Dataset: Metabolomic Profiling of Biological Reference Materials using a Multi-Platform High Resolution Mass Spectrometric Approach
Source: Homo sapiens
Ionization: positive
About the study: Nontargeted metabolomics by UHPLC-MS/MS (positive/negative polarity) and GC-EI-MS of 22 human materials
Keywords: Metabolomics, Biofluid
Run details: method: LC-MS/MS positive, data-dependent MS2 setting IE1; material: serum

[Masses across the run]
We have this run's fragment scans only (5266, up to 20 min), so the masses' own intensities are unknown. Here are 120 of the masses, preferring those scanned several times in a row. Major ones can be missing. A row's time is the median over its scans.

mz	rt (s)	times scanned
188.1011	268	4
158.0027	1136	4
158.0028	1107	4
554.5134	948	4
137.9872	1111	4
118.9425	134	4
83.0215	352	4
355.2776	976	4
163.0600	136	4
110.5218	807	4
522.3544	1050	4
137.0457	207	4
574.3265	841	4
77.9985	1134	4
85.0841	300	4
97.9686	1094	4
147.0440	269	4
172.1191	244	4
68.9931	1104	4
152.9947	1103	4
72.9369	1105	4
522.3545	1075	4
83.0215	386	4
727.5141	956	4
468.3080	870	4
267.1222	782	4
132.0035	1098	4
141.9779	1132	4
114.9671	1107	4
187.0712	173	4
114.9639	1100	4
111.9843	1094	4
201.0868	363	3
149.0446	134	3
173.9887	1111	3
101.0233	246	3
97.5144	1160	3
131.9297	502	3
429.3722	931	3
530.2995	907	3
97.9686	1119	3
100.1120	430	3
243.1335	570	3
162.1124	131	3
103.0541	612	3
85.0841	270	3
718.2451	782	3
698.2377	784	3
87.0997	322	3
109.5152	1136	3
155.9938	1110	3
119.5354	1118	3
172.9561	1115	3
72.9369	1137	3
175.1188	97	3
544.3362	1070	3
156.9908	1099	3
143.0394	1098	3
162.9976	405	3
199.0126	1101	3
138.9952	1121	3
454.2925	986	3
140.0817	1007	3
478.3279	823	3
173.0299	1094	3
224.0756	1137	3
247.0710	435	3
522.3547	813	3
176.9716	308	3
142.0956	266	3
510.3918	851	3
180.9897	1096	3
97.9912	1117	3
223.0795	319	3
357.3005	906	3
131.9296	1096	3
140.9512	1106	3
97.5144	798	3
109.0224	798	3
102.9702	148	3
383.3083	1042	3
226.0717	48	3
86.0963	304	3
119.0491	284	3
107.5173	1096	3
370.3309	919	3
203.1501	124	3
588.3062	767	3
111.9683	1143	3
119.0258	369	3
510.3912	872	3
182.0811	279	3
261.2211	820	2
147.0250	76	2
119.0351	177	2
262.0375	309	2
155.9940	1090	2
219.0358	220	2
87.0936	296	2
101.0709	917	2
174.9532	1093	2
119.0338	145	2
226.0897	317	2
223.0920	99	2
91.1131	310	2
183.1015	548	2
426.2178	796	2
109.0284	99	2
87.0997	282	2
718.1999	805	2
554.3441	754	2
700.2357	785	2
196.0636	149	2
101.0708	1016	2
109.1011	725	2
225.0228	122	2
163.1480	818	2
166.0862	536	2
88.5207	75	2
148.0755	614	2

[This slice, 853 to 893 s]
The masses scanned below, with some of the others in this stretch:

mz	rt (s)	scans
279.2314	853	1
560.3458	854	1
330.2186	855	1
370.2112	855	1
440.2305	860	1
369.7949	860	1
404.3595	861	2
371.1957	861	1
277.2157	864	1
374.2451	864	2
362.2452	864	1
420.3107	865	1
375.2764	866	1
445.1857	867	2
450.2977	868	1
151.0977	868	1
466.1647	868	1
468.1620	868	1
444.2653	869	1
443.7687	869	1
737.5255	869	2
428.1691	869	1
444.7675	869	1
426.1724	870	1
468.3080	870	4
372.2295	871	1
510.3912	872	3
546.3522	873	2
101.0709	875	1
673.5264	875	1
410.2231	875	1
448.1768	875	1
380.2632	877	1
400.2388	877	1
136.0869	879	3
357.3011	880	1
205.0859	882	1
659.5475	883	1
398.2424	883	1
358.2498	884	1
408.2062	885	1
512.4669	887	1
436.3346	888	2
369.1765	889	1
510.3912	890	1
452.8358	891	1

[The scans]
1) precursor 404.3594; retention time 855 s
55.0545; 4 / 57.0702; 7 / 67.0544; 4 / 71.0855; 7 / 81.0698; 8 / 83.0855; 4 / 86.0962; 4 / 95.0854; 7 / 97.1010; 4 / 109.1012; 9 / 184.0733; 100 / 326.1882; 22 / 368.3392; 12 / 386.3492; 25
Losses from the precursor: H2O to 386.3492, 2 H2O to 368.3392. Fragments with one fitting formula: 109.1012 C8H13+, 95.0854 C7H11+, 81.0698 C6H9+, 71.0855 C5H11+, 57.0702 C4H9+.

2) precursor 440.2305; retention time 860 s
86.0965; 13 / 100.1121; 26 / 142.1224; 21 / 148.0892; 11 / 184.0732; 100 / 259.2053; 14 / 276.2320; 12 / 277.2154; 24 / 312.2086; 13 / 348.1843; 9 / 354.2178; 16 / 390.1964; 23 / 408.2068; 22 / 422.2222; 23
Fragments with one fitting formula: 142.1224 C8H16NO+, 100.1121 C6H14N+, 86.0965 C5H12N+.

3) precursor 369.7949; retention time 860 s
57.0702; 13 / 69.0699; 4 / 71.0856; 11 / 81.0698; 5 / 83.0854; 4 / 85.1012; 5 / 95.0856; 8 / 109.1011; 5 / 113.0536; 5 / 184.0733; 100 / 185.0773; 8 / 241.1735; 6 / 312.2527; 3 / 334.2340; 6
Fragments with one fitting formula: 109.1011 C8H13+, 95.0856 C7H11+, 85.1012 C6H13+, 71.0856 C5H11+, 57.0702 C4H9+.

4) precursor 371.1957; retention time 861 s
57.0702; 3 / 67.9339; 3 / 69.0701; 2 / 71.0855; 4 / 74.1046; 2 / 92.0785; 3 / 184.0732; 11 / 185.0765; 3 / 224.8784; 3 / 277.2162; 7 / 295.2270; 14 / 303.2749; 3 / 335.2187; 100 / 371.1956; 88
Ion formula probably C18H33ClNaO4+.
Peak assignments:
277.2162 C18H29O2+
295.2270 C18H31O3+
335.2187 C18H32NaO4+ loss of HCl
371.1956 precursor
Candidates for C18H33ClO4 [M+Na]+, with the chance of each:
0.10 CCC(Cl)C1OC(C)(CC(CC)C(O)CC(=O)OC)CC1CC
0.90 not listed

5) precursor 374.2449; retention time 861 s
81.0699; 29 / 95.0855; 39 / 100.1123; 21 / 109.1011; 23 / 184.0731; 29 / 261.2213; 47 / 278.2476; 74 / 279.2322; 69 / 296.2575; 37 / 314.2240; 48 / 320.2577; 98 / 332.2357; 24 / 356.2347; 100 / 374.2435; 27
Losses from the precursor: H2O to 356.2347, C2H2O to 332.2357, C2H4O2 to 314.2240. Fragments with one fitting formula: 109.1011 C8H13+, 100.1123 C6H14N+, 95.0855 C7H11+, 81.0699 C6H9+. Tentative formulas, best first: C20H37ClNO3+, score 0.20.

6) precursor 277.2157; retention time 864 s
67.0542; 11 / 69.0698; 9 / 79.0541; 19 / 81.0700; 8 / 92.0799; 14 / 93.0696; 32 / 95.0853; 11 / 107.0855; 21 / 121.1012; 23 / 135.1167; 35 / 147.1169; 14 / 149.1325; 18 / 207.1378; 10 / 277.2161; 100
Composition C18H29O2+; not identified further.
Peak assignments:
67.0542 C5H7+
69.0698 C5H9+
79.0541 C6H7+ loss of C12H22O2
81.0700 C6H9+ loss of C12H20O2
93.0696 C7H9+ loss of C11H20O2
95.0853 C7H11+ loss of C11H18O2
107.0855 C8H11+ loss of C10H18O2
121.1012 C9H13+ loss of C9H16O2
135.1167 C10H15+ loss of C8H14O2
147.1169 C11H15+ loss of C7H14O2
149.1325 C11H17+ loss of C7H12O2
207.1378 C13H19O2+ loss of C5H10
277.2161 precursor

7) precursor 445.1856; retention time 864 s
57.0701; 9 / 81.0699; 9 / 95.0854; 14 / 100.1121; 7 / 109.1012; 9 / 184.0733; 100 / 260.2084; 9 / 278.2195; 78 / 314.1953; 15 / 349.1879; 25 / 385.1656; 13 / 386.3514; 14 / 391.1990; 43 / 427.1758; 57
Losses from the precursor: H2O to 427.1758, C2H4O2 to 385.1656. Fragments with one fitting formula: 109.1012 C8H13+, 100.1121 C6H14N+, 95.0854 C7H11+, 81.0699 C6H9+, 57.0701 C4H9+.

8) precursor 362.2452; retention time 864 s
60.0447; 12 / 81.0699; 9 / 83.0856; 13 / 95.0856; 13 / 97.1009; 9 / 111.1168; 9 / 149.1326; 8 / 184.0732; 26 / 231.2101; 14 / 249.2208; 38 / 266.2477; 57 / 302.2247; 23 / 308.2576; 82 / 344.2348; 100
Losses from the precursor: H2O to 344.2348, C2H4O2 to 302.2247. Fragments with one fitting formula: 149.1326 C11H17+, 111.1168 C8H15+, 97.1009 C7H13+, 95.0856 C7H11+, 83.0856 C6H11+, 81.0699 C6H9+, 60.0447 C2H6NO+.

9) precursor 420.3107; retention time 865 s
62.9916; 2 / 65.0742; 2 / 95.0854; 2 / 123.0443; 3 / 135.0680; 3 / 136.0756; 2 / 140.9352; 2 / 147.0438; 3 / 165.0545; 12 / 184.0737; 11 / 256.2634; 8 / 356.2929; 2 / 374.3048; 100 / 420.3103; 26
Ion C25H42NO4+, likely [M+H]+ of C25H41NO4; structure open. Class: Carboxylic acids and derivatives.
Peak assignments:
165.0545 C9H9O3+
256.2634 C16H34NO+ loss of C9H8O3
374.3048 C24H40NO2+ loss of CH2O2
420.3103 precursor

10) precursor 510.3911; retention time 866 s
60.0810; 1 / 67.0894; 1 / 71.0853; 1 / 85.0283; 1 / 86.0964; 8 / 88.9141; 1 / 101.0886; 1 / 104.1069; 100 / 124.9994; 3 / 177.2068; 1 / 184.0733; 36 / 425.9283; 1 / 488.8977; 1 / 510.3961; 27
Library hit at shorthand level: LPC O-18:0 | C26H56NO6P | [M+H]+.
Peak assignments:
60.0810 C3H10N+
71.0853 C5H11+
86.0964 C5H12N+
104.1069 C5H14NO+
124.9994 C2H6O4P+
184.0733 C5H15NO4P+
510.3961 precursor

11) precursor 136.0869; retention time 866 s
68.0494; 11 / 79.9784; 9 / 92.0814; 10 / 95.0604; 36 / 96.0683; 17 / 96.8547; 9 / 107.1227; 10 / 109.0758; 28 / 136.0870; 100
Composition C7H10N3+; not identified further.
Peak assignments:
68.0494 C4H6N+ loss of C3H4N2
95.0604 C5H7N2+ loss of C2H3N
109.0758 C6H9N2+ loss of HCN
136.0870 precursor

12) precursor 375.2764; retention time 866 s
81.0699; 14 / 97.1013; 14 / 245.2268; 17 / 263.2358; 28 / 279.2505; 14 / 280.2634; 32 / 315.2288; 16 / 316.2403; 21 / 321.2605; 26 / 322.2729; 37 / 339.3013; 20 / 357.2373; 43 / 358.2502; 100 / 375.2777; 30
Losses from the precursor: NH3 to 358.2502. Fragments with one fitting formula: 97.1013 C7H13+, 81.0699 C6H9+.

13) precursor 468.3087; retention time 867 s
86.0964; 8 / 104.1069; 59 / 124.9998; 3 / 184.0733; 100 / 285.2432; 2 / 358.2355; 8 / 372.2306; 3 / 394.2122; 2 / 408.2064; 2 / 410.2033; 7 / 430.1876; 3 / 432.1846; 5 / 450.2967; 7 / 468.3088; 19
Fragments are those of a lysophosphatidylcholine. Mass fits LPC 14:0, C22H46NO7P, as [M+H]+.
Peak assignments:
86.0964 C5H12N+
104.1069 C5H14NO+
184.0733 C5H15NO4P+
358.2355 C15H37NO6P+ loss of C7H10O
450.2967 C22H45NO6P+ loss of H2O
468.3088 precursor

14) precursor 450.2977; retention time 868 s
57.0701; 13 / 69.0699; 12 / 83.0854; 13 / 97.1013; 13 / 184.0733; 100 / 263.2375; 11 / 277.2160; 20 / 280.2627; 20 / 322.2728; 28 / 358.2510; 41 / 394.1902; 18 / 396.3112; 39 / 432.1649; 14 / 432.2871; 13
Ion formula probably C22H45NO6P+.
Peak assignments:
57.0701 C4H9+
69.0699 C5H9+
83.0854 C6H11+
97.1013 C7H13+
184.0733 C5H15NO4P+
263.2375 C18H31O+
280.2627 C18H34NO+ loss of C4H11O5P
322.2728 C20H36NO2+
358.2510 C19H37NO3P+ loss of C3H8O3
432.2871 C22H43NO5P+ loss of H2O

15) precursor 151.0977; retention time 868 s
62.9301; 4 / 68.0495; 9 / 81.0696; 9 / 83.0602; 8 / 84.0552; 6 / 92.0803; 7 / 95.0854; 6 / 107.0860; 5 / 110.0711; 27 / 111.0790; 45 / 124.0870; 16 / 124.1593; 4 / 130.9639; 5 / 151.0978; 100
Composition C7H11N4+; not identified further.
Peak assignments:
68.0495 C4H6N+ loss of C3H5N3
83.0602 C4H7N2+ loss of C3H4N2
84.0552 C3H6N3+ loss of C4H5N
110.0711 C5H8N3+ loss of C2H3N
124.0870 C6H10N3+ loss of HCN
151.0978 precursor

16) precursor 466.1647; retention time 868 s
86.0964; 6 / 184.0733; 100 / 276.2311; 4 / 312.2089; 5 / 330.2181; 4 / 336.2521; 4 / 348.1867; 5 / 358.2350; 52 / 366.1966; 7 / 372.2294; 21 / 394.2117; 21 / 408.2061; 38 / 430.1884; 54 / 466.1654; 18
Losses from the precursor: HCl to 430.1884. Fragments with one fitting formula: 86.0964 C5H12N+.

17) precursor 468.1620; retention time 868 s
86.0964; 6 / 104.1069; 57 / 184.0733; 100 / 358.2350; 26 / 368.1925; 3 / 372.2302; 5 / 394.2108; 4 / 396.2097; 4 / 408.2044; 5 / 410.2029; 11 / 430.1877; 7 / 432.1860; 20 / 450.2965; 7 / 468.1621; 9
Losses from the precursor: HCl to 432.1860. Fragments with one fitting formula: 104.1069 C5H14NO+, 86.0964 C5H12N+.

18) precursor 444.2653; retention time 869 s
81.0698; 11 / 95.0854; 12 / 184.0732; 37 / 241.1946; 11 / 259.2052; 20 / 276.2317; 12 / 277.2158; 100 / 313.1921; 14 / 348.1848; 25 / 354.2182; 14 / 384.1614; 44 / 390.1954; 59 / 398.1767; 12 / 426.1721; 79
Fragments with one fitting formula: 95.0854 C7H11+, 81.0698 C6H9+.

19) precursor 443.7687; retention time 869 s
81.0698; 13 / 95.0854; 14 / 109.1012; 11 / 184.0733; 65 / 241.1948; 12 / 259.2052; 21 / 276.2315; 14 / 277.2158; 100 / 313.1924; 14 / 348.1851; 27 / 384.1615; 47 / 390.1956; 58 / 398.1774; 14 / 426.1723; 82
Fragments with one fitting formula: 109.1012 C8H13+, 95.0854 C7H11+, 81.0698 C6H9+.

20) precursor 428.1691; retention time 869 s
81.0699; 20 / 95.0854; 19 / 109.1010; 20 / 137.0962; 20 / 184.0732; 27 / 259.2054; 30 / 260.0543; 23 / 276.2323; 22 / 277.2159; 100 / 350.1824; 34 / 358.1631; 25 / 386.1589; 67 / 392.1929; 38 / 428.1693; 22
Losses from the precursor: HCl to 392.1929, C2H2O to 386.1589. Fragments with one fitting formula: 137.0962 C9H13O+, 109.1010 C8H13+, 95.0854 C7H11+, 81.0699 C6H9+.

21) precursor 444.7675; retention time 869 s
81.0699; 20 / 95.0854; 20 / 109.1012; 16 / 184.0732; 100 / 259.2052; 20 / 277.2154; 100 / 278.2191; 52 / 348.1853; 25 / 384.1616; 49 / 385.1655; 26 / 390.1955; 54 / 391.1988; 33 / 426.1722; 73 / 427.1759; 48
Fragments with one fitting formula: 109.1012 C8H13+, 95.0854 C7H11+, 81.0699 C6H9+.

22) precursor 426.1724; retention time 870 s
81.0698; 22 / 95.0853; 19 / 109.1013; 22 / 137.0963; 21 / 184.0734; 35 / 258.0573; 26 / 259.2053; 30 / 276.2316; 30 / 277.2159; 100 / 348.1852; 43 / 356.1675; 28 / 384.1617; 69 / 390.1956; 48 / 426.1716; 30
Losses from the precursor: HCl to 390.1956, C2H2O to 384.1617. Fragments with one fitting formula: 137.0963 C9H13O+, 109.1013 C8H13+, 95.0853 C7H11+, 81.0698 C6H9+.

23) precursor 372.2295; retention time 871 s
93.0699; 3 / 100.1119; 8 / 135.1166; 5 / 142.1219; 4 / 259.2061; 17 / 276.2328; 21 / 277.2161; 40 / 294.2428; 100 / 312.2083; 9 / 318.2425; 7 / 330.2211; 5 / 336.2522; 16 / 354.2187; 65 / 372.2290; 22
Losses from the precursor: H2O to 354.2187, HCl to 336.2522. Fragments with one fitting formula: 135.1166 C10H15+, 100.1119 C6H14N+. Tentative formulas, best first: C19H35NO4P+, score 0.47.

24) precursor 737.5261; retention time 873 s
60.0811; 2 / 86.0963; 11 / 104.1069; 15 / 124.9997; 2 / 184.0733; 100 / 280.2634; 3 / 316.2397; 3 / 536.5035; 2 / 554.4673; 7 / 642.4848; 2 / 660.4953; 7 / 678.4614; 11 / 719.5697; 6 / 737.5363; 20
Fragments with one fitting formula: 104.1069 C5H14NO+, 86.0963 C5H12N+.

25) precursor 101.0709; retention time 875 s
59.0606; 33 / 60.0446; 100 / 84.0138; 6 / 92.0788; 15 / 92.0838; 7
Composition C4H9N2O+; not identified further.
Peak assignments:
59.0606 C2H7N2+ loss of C2H2O
60.0446 C2H6NO+ loss of C2H3N

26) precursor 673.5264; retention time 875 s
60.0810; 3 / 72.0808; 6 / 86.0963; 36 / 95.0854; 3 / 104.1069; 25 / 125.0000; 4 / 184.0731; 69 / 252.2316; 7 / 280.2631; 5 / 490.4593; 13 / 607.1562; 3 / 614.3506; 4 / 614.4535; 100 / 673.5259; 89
Lipid SM 32:2;O2 (C37H73N2O6P, [M+H]+); chains and positions are not fixed.
Peak assignments:
72.0808 C4H10N+
86.0963 C5H12N+
104.1069 C5H14NO+
184.0731 C5H15NO4P+
252.2316 C16H30NO+
280.2631 C18H34NO+
614.4535 C34H65NO6P+ loss of C3H9N
673.5259 precursor

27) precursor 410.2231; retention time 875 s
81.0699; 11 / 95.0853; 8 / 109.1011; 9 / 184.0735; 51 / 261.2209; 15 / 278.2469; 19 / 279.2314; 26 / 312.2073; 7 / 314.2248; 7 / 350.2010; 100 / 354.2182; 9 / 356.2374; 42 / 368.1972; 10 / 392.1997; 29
Fragments with one fitting formula: 109.1011 C8H13+, 95.0853 C7H11+, 81.0699 C6H9+.

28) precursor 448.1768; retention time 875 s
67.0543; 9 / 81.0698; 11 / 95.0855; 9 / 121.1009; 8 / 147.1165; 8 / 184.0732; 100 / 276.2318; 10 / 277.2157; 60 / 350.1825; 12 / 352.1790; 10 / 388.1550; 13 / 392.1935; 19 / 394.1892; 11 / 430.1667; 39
Losses from the precursor: H2O to 430.1667, C2H4O2 to 388.1550. Fragments with one fitting formula: 147.1165 C11H15+, 121.1009 C9H13+, 95.0855 C7H11+, 81.0698 C6H9+, 67.0543 C5H7+.

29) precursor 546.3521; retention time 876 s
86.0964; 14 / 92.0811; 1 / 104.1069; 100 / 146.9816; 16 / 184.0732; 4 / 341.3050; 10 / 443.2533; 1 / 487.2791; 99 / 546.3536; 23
[M+Na]+ of LPC 18:0, C26H54NO7P; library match, given at the level the spectrum supports. The spectrum gives chain length, not branching or attachment site. (lysophosphatidylcholine).
Peak assignments:
86.0964 C5H12N+
104.1069 C5H14NO+
146.9816 C2H5NaO4P+
341.3050 C21H41O3+
443.2533 C21H41NaO6P+ loss of C5H13NO
487.2791 C23H45NaO7P+ loss of C3H9N
546.3536 precursor

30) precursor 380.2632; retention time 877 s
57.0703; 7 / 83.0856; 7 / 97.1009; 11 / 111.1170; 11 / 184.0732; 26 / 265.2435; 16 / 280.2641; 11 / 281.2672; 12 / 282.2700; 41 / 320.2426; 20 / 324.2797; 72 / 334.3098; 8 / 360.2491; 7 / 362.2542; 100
Losses from the precursor: C2H4O2 to 320.2426. Fragments with one fitting formula: 111.1170 C8H15+, 97.1009 C7H13+, 83.0856 C6H11+, 57.0703 C4H9+.

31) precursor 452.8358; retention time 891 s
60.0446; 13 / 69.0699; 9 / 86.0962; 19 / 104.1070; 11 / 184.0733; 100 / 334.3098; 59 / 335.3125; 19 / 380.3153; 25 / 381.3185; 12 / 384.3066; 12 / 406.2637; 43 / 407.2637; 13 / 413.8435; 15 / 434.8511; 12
Fragments with one fitting formula: 104.1070 C5H14NO+, 86.0962 C5H12N+, 69.0699 C5H9+, 60.0446 C2H6NO+.

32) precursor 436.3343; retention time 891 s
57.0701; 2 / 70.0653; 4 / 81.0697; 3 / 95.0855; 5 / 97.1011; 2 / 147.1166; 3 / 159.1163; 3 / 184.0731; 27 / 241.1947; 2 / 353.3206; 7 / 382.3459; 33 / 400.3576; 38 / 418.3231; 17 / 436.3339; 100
Losses from the precursor: H2O to 418.3231, HCl to 400.3576. Fragments with one fitting formula: 159.1163 C12H15+, 147.1166 C11H15+, 97.1011 C7H13+, 95.0855 C7H11+, 81.0697 C6H9+, 70.0653 C4H8N+, 57.0701 C4H9+.

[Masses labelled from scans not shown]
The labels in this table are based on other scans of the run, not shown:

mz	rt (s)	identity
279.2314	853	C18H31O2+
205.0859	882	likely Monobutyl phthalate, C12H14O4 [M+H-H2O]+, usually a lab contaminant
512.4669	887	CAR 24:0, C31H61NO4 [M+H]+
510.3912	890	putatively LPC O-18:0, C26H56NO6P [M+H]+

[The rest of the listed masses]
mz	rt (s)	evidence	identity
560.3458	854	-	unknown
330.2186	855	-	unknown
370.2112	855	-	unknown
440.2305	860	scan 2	unknown
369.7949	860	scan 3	unknown
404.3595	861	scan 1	unknown
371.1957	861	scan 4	tentatively C18H33ClNaO4+
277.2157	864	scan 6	C18H29O2+
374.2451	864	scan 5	unknown
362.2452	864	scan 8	unknown
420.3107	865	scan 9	probably C25H41NO4 [M+H]+
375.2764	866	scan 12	unknown
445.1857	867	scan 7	unknown
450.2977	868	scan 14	tentatively C22H45NO6P+
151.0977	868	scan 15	C7H11N4+
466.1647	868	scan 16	unknown
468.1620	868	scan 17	unknown
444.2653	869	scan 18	unknown
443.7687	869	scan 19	unknown
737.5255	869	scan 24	unknown
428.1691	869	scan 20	unknown
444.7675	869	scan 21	unknown
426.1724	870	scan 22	unknown
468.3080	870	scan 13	LPC 14:0, C22H46NO7P [M+H]+
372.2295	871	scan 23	unknown
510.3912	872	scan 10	putatively LPC O-18:0, C26H56NO6P [M+H]+
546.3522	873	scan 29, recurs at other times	putatively LPC 18:0, C26H54NO7P [M+Na]+ (perhaps background, or a peak's tail)
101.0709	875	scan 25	C4H9N2O+
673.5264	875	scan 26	SM 32:2;O2, C37H73N2O6P [M+H]+
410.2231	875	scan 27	unknown
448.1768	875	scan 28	unknown
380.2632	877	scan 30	unknown
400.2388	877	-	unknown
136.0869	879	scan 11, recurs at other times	C7H10N3+ (perhaps background, or a peak's tail)
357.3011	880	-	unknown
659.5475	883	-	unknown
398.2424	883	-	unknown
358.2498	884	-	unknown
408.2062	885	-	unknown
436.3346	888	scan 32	unknown
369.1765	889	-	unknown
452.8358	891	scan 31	unknown